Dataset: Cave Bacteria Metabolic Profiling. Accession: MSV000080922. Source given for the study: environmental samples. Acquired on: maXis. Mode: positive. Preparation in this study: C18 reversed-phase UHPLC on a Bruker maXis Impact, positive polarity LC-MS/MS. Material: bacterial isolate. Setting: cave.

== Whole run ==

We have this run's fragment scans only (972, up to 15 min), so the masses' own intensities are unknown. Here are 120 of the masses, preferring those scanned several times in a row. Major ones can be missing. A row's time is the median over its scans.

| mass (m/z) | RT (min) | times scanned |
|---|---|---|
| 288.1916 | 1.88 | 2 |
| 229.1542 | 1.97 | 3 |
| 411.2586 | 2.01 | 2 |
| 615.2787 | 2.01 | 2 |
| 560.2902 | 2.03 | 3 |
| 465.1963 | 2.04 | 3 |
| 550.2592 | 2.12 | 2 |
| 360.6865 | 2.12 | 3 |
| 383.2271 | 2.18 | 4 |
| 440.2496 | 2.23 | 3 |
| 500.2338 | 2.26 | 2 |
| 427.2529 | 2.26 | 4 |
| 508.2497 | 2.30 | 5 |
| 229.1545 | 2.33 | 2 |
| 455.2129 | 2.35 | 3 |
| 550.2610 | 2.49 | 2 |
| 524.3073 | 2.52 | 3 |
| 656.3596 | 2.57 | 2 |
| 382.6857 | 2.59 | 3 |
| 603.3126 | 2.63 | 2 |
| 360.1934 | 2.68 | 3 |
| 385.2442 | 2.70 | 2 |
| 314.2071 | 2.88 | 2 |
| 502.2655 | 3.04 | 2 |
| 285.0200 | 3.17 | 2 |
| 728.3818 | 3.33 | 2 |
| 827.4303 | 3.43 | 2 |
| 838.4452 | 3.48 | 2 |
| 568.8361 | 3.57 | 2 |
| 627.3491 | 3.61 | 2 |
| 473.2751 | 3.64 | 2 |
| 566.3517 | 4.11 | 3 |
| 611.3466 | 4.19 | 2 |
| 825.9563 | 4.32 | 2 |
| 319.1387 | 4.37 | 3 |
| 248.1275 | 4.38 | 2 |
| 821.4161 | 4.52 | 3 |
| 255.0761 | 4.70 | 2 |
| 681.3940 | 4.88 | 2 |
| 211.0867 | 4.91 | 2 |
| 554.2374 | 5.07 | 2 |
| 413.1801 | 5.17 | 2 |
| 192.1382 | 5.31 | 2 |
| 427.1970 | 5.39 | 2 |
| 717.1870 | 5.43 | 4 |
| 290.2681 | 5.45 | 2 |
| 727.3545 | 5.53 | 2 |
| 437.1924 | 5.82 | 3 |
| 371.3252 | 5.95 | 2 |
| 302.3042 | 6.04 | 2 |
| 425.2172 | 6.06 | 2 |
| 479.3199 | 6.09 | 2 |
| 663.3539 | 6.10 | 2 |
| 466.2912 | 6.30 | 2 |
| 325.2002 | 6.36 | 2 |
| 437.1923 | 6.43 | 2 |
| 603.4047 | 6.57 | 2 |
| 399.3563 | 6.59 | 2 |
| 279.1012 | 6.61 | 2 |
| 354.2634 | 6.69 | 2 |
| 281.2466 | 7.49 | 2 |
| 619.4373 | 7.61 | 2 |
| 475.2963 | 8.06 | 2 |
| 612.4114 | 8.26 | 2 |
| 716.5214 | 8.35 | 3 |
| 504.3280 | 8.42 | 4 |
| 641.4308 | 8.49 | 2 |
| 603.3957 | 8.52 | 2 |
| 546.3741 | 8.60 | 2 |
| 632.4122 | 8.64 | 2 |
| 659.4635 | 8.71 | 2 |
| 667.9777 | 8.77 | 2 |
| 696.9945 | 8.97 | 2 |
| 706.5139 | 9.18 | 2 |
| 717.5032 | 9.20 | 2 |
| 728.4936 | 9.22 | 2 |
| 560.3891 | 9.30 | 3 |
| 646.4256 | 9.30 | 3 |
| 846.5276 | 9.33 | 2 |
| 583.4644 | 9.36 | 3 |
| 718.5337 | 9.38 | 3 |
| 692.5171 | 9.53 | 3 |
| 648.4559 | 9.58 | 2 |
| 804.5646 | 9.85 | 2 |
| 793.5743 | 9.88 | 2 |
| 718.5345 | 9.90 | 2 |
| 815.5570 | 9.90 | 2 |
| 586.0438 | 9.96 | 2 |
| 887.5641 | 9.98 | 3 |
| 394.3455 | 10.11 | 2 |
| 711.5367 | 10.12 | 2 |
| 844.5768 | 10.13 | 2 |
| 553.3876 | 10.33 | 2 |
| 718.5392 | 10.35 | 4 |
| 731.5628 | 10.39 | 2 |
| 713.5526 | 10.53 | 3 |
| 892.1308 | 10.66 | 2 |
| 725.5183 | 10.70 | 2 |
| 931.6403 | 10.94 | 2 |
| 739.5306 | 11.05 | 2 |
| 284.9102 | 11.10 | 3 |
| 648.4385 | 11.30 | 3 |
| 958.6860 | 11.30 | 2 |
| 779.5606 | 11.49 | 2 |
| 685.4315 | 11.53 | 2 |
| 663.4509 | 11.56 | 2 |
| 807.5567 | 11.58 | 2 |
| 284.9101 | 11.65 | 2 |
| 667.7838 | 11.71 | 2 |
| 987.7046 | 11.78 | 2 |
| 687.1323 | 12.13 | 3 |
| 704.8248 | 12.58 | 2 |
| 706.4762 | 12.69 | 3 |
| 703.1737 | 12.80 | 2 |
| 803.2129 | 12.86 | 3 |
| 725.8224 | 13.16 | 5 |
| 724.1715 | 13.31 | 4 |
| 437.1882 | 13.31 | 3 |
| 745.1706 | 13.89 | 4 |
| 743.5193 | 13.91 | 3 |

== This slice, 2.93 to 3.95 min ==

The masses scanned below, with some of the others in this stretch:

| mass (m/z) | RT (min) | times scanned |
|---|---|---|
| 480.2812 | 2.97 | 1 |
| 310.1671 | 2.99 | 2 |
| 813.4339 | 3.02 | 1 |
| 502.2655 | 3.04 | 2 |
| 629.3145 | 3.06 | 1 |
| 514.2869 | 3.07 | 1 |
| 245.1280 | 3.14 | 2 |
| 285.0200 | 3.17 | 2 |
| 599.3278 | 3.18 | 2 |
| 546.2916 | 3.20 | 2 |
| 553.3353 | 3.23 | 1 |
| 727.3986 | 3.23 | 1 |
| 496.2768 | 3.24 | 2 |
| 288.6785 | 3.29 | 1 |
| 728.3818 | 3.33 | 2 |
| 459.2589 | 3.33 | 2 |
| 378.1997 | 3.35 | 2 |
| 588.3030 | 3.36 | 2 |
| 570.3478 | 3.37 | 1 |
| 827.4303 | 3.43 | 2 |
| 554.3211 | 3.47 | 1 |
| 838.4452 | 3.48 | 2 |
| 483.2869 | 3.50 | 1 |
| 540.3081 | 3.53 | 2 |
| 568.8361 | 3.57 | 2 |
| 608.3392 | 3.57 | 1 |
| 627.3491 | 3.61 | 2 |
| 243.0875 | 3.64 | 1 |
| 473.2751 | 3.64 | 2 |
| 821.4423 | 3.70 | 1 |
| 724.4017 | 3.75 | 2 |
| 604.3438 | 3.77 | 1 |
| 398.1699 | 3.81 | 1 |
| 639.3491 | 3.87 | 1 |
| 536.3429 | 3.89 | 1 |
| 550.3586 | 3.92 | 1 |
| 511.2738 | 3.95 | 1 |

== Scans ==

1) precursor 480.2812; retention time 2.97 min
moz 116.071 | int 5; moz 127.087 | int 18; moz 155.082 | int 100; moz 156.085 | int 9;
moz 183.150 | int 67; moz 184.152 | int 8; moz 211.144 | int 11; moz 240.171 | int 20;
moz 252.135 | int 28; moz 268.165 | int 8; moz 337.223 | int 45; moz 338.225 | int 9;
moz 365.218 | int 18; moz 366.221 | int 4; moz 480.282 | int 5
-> [M+H]+ of C23H37N5O6; a weak lead is CCC(C)C(NC(=O)C1CCCN1C(=O)CNC(=O)C1CCCN1)C(=O)N1CCCC1C(=O)O or something close to it. Class: Polypeptides.
Peak assignments:
480.282: C23H38N5O6+ precursor
365.218: C18H29N4O4+
337.223: C17H29N4O3+
268.165: C13H22N3O3+
252.135: C12H18N3O3+
240.171: C12H22N3O2+
211.144: C11H19N2O2+
183.150: C10H19N2O+
155.082: C7H11N2O2+
127.087: C6H11N2O+
116.071: C5H10NO2+

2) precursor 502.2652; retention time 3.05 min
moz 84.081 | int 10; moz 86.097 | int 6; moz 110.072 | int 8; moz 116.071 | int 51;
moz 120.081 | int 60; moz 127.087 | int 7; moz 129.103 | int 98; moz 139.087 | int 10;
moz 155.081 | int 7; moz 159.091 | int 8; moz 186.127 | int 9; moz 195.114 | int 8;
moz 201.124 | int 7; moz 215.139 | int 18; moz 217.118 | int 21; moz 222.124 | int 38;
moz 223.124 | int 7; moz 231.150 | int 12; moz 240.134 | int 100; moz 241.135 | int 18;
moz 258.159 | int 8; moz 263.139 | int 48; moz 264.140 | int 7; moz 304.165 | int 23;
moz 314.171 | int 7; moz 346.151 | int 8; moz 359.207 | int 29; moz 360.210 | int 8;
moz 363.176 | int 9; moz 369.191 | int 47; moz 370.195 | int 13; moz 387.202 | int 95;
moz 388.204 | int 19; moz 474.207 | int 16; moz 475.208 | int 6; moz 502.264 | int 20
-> Appears at about the same time as scan 1, and together they fit one molecule, C23H37N5O6, as [M+H]+ there and [M+Na]+ here. Going by this scan only: C25H36N5O6+; most likely C25H35N5O6 as [M+H]+. No structure assigned.
Peak assignments:
502.264: C25H36N5O6+ precursor
387.202: C20H27N4O4+
369.191: C20H25N4O3+
359.207: C19H27N4O3+
346.151: C16H20N5O4+
314.171: C14H24N3O5+
263.139: C14H19N2O3+
240.134: C11H18N3O3+
231.150: C14H19N2O+
223.124: C15H15N2+
222.124: C11H16N3O2+
217.118: C9H17N2O4+
215.139: C10H19N2O3+
201.124: C9H17N2O3+
195.114: C10H15N2O2+
186.127: C13H16N+
159.091: C10H11N2+
155.081: C7H11N2O2+
139.087: C7H11N2O+
129.103: C6H13N2O+
127.087: C6H11N2O+
120.081: C8H10N+
116.071: C5H10NO2+
110.072: C5H8N3+
86.097: C5H12N+
84.081: C5H10N+

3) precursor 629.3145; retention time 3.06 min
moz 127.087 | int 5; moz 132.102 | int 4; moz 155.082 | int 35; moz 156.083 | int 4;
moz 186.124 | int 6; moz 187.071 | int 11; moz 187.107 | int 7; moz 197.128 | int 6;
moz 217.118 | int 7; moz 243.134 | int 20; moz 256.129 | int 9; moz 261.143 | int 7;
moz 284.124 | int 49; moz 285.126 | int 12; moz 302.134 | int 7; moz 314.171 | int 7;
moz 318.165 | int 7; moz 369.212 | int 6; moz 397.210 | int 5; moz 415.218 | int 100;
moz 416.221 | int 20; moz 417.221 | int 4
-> C27H45N6O11+; most likely C27H44N6O11 as [M+H]+. No structure assigned.
Peak assignments:
314.171: C14H24N3O5+
256.129: C11H18N3O4+
197.128: C10H17N2O2+
187.107: C8H15N2O3+
186.124: C8H16N3O2+
155.082: C7H11N2O2+
132.102: C6H14NO2+
127.087: C6H11N2O+

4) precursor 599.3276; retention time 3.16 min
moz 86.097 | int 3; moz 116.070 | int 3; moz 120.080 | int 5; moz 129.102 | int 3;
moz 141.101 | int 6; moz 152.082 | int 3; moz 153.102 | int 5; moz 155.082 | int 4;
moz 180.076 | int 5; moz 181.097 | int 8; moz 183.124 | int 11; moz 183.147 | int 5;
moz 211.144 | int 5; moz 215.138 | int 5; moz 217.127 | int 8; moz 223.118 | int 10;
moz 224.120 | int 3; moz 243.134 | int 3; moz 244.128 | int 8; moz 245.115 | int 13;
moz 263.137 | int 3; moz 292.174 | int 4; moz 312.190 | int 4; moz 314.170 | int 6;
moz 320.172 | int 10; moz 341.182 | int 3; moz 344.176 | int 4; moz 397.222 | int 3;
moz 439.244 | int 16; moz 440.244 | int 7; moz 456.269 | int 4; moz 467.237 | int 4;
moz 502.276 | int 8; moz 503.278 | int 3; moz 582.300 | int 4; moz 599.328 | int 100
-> Tentative formulas, best first: C28H47N4O10+, score 0.26; C32H47N4O5S+, score 0.08. Mass differences fit NH3 to 582.300. Small ions: 116.070 C5H10NO2+, 86.097 C5H12N+.

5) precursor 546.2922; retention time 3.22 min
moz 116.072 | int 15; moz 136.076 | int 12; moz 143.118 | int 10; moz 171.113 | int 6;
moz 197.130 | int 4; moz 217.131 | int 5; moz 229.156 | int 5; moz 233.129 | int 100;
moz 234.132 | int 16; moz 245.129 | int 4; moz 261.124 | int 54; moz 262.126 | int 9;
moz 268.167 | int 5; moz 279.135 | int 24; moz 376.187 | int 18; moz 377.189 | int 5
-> [M+H]+ of C27H39N5O7; a weak lead is CC(N)C(=O)NC(C(=O)N1CCCC1C(=O)NC(Cc1ccc(O)cc1)C(=O)N1CCCC1C(=O)O)C(C)C or something close to it. Class: Polypeptides.
Peak assignments:
261.124: C14H17N2O3+
245.129: C14H17N2O2+
233.129: C13H17N2O2+
229.156: C11H21N2O3+
217.131: C8H17N4O3+
197.130: C10H17N2O2+
171.113: C8H15N2O2+
143.118: C7H15N2O+
136.076: C8H10NO+
116.072: C5H10NO2+

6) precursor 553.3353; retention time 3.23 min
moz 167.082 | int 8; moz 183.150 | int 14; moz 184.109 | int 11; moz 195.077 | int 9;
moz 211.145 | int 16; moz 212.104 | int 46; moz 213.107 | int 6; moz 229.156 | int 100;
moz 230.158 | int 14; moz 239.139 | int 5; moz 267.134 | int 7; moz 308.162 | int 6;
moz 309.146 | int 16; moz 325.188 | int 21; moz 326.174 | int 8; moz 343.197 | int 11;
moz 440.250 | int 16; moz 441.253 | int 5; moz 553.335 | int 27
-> C26H45N6O7+; most likely C26H44N6O7 as [M+H]+. No structure assigned.
Peak assignments:
553.335: C26H45N6O7+ precursor
326.174: C15H24N3O5+
325.188: C15H25N4O4+
309.146: C15H21N2O5+
308.162: C15H22N3O4+
239.139: C12H19N2O3+
229.156: C11H21N2O3+
212.104: C9H14N3O3+
211.145: C11H19N2O2+
195.077: C9H11N2O3+
184.109: C8H14N3O2+
183.150: C10H19N2O+
167.082: C8H11N2O2+

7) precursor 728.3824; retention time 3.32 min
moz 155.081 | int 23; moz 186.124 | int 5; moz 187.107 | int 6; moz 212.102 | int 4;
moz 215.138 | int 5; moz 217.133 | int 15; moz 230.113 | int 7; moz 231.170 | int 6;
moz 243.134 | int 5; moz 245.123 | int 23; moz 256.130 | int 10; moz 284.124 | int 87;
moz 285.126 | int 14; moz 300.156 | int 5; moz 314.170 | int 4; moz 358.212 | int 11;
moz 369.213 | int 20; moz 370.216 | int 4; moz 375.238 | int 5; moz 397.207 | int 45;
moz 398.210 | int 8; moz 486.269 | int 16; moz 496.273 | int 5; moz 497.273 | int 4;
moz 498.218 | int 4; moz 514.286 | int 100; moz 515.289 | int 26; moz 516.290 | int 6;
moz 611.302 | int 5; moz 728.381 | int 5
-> Tentative composition C32H54N7O12+.
Peak assignments:
728.381: C32H54N7O12+ precursor
231.170: C11H23N2O3+
217.133: C13H17N2O+
215.138: C10H19N2O3+
212.102: C9H14N3O3+
187.107: C8H15N2O3+
186.124: C8H16N3O2+
155.081: C7H11N2O2+

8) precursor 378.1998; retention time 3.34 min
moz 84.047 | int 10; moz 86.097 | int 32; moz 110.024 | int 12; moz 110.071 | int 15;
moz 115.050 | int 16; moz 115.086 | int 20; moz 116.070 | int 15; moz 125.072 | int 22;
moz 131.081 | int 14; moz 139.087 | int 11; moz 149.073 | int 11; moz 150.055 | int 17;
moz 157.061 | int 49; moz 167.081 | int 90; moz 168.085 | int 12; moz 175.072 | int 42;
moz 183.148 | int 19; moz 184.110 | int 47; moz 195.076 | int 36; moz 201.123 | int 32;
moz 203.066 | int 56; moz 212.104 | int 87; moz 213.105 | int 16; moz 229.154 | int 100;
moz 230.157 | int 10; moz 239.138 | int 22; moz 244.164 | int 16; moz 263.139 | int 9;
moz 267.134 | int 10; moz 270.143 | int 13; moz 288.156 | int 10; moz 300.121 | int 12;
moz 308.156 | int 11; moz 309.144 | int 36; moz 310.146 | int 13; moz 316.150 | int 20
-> Reads as magnesium adduct ion (MgC18H30N2O5+).

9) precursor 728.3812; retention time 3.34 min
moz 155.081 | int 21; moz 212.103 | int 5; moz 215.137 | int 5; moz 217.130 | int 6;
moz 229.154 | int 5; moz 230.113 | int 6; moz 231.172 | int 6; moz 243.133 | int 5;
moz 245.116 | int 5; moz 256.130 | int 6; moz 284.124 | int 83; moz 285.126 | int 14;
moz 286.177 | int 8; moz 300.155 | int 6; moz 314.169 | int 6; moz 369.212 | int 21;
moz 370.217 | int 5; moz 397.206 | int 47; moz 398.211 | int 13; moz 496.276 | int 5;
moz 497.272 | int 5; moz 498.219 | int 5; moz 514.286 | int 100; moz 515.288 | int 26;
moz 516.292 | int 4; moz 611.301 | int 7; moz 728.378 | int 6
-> Tentative composition C32H54N7O12+.
Peak assignments:
728.378: C32H54N7O12+ precursor
231.172: C11H23N2O3+
229.154: C11H21N2O3+
217.130: C8H17N4O3+
212.103: C9H14N3O3+
155.081: C7H11N2O2+

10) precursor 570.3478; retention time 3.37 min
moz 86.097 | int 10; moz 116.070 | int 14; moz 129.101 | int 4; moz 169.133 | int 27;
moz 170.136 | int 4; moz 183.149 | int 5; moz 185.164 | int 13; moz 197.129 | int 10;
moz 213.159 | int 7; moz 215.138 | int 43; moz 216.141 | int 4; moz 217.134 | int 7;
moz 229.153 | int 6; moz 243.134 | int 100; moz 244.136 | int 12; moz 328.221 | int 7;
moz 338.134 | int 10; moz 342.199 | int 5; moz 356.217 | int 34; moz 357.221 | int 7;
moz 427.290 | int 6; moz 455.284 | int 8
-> C27H48N5O8+; most likely C27H47N5O8 as [M+H]+. No structure assigned.
Peak assignments:
455.284: C22H39N4O6+
427.290: C21H39N4O5+
243.134: C11H19N2O4+
229.153: C11H21N2O3+
217.134: C13H17N2O+
215.138: C10H19N2O3+
213.159: C11H21N2O2+
197.129: C10H17N2O2+
185.164: C10H21N2O+
183.149: C10H19N2O+
169.133: C9H17N2O+
129.101: C6H13N2O+
116.070: C5H10NO2+
86.097: C5H12N+

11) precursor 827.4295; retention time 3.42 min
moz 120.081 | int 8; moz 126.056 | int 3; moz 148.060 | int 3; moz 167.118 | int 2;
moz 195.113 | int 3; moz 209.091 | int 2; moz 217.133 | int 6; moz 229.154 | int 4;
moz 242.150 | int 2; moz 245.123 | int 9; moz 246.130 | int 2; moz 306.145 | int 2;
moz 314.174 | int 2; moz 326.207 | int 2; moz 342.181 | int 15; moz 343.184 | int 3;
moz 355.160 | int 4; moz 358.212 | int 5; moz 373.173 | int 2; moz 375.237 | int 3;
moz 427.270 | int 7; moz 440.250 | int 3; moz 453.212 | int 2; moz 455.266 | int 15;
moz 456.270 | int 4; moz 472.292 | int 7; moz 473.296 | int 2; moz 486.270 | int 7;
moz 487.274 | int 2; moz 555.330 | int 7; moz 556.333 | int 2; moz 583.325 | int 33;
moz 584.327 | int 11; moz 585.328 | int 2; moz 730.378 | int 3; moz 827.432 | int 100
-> C40H59N8O11+; most likely C40H58N8O11 as [M+H]+. No structure assigned. Class: Polypeptides.
Peak assignments:
827.432: C40H59N8O11+ precursor
730.378: C35H52N7O10+
242.150: C11H20N3O3+
217.133: C13H17N2O+
195.113: C10H15N2O2+
167.118: C9H15N2O+
148.060: C5H10NO4+
126.056: C6H8NO2+
120.081: C8H10N+

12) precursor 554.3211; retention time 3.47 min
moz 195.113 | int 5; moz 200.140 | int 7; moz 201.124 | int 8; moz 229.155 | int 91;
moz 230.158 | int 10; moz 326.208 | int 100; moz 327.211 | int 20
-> C26H44N5O8+; most likely C26H43N5O8 as [M+H]+. No structure assigned. Class: Polypeptides.
Peak assignments:
229.155: C11H21N2O3+
201.124: C9H17N2O3+
200.140: C9H18N3O2+
195.113: C10H15N2O2+
Possible structures for C26H43N5O8 [M+H]+ (probability):
CCC(C)C(NC(=O)C1CCCN1C(=O)C1CCCN1C(=O)C(NC(=O)C(N)CC(=O)O)C(C)CC)C(=O)O (in silico): 0.08
CCC(C)C(NC(=O)C(N)CC(=O)O)C(=O)N1CCCC1C(=O)N1CCCC1C(=O)NC(CC(C)C)C(=O)O (in silico): 0.03
something else: 0.89

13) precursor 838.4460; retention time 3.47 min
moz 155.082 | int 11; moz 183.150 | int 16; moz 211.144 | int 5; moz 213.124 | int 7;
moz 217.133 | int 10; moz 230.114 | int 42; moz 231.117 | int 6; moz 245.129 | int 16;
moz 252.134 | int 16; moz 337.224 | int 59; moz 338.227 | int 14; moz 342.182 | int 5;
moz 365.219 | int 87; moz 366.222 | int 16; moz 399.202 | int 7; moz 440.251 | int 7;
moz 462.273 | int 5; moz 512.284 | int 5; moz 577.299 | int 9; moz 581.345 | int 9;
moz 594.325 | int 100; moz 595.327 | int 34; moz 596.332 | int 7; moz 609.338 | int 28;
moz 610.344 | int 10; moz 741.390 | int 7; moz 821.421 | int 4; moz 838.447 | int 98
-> [M+H]+ of C41H59N9O10; a weak lead is CCC(C)C(NC(=O)C1CCCN1C(=O)CNC(=O)C1CCCN1C(=O)C(Cc1ccccc1)NC(=O)C1CCCN1)C(=O)N1CCCC1C(=O)NC(CC(N)=O)C(=O)O or something close to it. Class: Peptidomimetics.
Peak assignments:
838.447: C41H60N9O10+ precursor
821.421: C41H57N8O10+
217.133: C13H17N2O+
213.124: C10H17N2O3+
211.144: C11H19N2O2+
183.150: C10H19N2O+
155.082: C7H11N2O2+

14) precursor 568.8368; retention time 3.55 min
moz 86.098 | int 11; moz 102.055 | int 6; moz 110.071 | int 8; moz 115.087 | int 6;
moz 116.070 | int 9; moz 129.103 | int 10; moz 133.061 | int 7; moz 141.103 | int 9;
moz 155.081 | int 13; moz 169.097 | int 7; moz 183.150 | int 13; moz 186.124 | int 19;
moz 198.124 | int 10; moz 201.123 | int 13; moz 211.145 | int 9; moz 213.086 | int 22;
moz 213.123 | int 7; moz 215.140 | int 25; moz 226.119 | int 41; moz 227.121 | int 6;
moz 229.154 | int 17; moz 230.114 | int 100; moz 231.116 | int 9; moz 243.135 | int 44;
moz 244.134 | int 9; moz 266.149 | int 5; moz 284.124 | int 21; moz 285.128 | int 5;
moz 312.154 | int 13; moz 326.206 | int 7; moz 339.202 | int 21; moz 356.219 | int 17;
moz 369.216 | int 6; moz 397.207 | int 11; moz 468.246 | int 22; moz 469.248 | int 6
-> Small ions: 116.070 C5H10NO2+, 115.087 C5H11N2O+, 102.055 C4H8NO2+, 86.098 C5H12N+.

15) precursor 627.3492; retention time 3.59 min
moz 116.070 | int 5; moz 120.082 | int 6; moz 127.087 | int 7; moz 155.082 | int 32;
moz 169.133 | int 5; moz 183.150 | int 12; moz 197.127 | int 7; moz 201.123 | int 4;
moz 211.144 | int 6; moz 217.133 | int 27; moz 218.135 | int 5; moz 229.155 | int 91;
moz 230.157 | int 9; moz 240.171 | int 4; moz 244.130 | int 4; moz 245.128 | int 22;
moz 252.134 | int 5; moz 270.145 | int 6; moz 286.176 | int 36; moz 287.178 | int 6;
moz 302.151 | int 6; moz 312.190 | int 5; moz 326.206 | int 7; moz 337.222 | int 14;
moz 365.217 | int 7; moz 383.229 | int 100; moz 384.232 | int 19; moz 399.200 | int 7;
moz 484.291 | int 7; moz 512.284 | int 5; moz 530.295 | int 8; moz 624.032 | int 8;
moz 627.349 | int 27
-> [M+H]+ of C32H46N6O7; a weak lead is Isoleucine, L-prolyl-phenylalanyl-prolylglycyl-prolyl-, CCC(C)C(NC(=O)C1CCCN1C(=O)CNC(=O)C1CCCN1C(=O)C(Cc1ccccc1)NC(=O)C1CCCN1)C(=O)O or something close to it. Class: Polypeptides.
Peak assignments:
627.349: C32H47N6O7+ precursor
530.295: C27H40N5O6+
512.284: C27H38N5O5+
286.176: C13H24N3O4+
270.145: C12H20N3O4+
252.134: C12H18N3O3+
245.128: C14H17N2O2+
244.130: C10H18N3O4+
240.171: C12H22N3O2+
229.155: C11H21N2O3+
217.133: C13H17N2O+
211.144: C11H19N2O2+
201.123: C9H17N2O3+
197.127: C10H17N2O2+
183.150: C10H19N2O+
169.133: C9H17N2O+
155.082: C7H11N2O2+
127.087: C6H11N2O+
120.082: C8H10N+
116.070: C5H10NO2+

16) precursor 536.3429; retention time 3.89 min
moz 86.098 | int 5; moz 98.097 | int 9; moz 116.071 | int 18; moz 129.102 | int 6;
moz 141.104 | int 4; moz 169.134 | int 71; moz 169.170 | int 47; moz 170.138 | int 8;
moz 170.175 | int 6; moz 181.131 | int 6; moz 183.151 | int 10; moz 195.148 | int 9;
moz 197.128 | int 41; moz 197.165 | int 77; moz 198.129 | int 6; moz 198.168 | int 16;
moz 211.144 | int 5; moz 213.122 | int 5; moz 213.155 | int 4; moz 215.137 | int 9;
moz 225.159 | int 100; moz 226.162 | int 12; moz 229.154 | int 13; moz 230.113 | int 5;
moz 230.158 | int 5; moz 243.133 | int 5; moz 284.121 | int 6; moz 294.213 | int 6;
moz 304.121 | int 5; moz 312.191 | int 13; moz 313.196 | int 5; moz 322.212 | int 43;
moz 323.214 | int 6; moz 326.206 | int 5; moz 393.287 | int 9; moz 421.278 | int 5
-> C27H46N5O6+; most likely C27H45N5O6 as [M+H]+. No structure assigned.
Peak assignments:
421.278: C22H37N4O4+
304.121: C16H18NO5+
294.213: C11H28N5O4+
284.121: C19H14N3+
230.113: C9H16N3O4+
229.154: C11H21N2O3+
225.159: C12H21N2O2+
211.144: C11H19N2O2+
197.165: C11H21N2O+
197.128: C10H17N2O2+
183.151: C10H19N2O+
181.131: C5H17N4O3+
169.170: C10H21N2+
169.134: C9H17N2O+
141.104: C7H13N2O+
129.102: C6H13N2O+
116.071: C5H10NO2+
98.097: C6H12N+
86.098: C5H12N+

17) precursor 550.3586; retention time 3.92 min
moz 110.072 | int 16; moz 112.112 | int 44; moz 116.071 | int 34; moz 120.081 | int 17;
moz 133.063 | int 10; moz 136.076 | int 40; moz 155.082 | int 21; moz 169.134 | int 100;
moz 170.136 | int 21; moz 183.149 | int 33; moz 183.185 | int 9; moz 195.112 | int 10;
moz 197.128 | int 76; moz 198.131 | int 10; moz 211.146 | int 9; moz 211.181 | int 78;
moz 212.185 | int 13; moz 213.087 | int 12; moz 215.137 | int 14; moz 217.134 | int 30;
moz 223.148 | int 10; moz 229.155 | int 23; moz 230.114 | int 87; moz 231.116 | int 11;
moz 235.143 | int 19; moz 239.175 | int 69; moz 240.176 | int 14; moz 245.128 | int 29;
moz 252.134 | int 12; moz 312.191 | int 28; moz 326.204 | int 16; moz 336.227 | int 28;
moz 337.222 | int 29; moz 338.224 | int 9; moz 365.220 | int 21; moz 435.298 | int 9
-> Small ions: 116.071 C5H10NO2+, 112.112 C7H14N+.

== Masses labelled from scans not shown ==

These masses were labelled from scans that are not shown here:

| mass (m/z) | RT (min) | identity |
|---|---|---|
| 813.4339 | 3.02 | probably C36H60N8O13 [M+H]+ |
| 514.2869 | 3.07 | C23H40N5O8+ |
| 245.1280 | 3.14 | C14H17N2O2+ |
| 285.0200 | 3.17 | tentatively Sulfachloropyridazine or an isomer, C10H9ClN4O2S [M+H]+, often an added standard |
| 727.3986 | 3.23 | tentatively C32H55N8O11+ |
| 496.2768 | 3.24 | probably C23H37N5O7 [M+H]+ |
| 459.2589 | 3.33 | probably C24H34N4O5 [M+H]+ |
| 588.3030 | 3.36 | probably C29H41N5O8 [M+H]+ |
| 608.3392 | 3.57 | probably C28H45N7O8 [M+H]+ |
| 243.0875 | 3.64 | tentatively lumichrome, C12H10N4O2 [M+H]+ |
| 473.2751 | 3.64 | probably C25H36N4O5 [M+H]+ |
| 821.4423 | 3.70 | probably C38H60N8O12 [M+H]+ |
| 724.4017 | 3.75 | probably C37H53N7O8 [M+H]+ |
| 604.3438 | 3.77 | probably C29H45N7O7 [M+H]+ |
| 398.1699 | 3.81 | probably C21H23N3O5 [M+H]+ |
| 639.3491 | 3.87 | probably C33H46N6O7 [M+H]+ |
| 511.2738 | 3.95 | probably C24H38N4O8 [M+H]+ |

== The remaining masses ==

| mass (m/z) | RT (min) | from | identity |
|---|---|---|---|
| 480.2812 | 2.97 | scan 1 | tentatively CCC(C)C(NC(=O)C1CCCN1C(=O)CNC(=O)C1CCCN1)C(=O)N1CCCC1C(=O)O or an isomer, C23H37N5O6 [M+H]+ |
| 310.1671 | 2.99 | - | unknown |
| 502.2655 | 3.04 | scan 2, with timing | probably C25H35N5O6 [M+H]+, though it may just be [M+Na]+ of the molecule that gives 480.2812 (C23H37N5O6) |
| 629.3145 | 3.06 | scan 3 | probably C27H44N6O11 [M+H]+ |
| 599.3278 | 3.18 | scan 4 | unknown |
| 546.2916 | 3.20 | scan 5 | tentatively CC(N)C(=O)NC(C(=O)N1CCCC1C(=O)NC(Cc1ccc(O)cc1)C(=O)N1CCCC1C(=O)O)C(C)C or an isomer, C27H39N5O7 [M+H]+ |
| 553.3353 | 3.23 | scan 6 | probably C26H44N6O7 [M+H]+ |
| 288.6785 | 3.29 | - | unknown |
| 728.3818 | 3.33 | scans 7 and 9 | tentatively C32H54N7O12+ |
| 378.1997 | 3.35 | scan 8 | probably a magnesium adduct ion |
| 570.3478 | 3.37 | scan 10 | probably C27H47N5O8 [M+H]+ |
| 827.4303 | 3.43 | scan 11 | probably C40H58N8O11 [M+H]+ |
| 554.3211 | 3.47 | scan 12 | probably C26H43N5O8 [M+H]+ |
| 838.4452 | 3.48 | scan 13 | tentatively CCC(C)C(NC(=O)C1CCCN1C(=O)CNC(=O)C1CCCN1C(=O)C(Cc1ccccc1)NC(=O)C1CCCN1)C(=O)N1CCCC1C(=O)NC(CC(N)=O)C(=O)O or an isomer, C41H59N9O10 [M+H]+ |
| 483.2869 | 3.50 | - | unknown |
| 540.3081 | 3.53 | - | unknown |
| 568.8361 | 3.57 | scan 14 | unknown |
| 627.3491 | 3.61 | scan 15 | tentatively Isoleucine, L-prolyl-phenylalanyl-prolylglycyl-prolyl- or an isomer, C32H46N6O7 [M+H]+ |
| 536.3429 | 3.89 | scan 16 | probably C27H45N5O6 [M+H]+ |
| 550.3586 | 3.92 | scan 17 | unknown |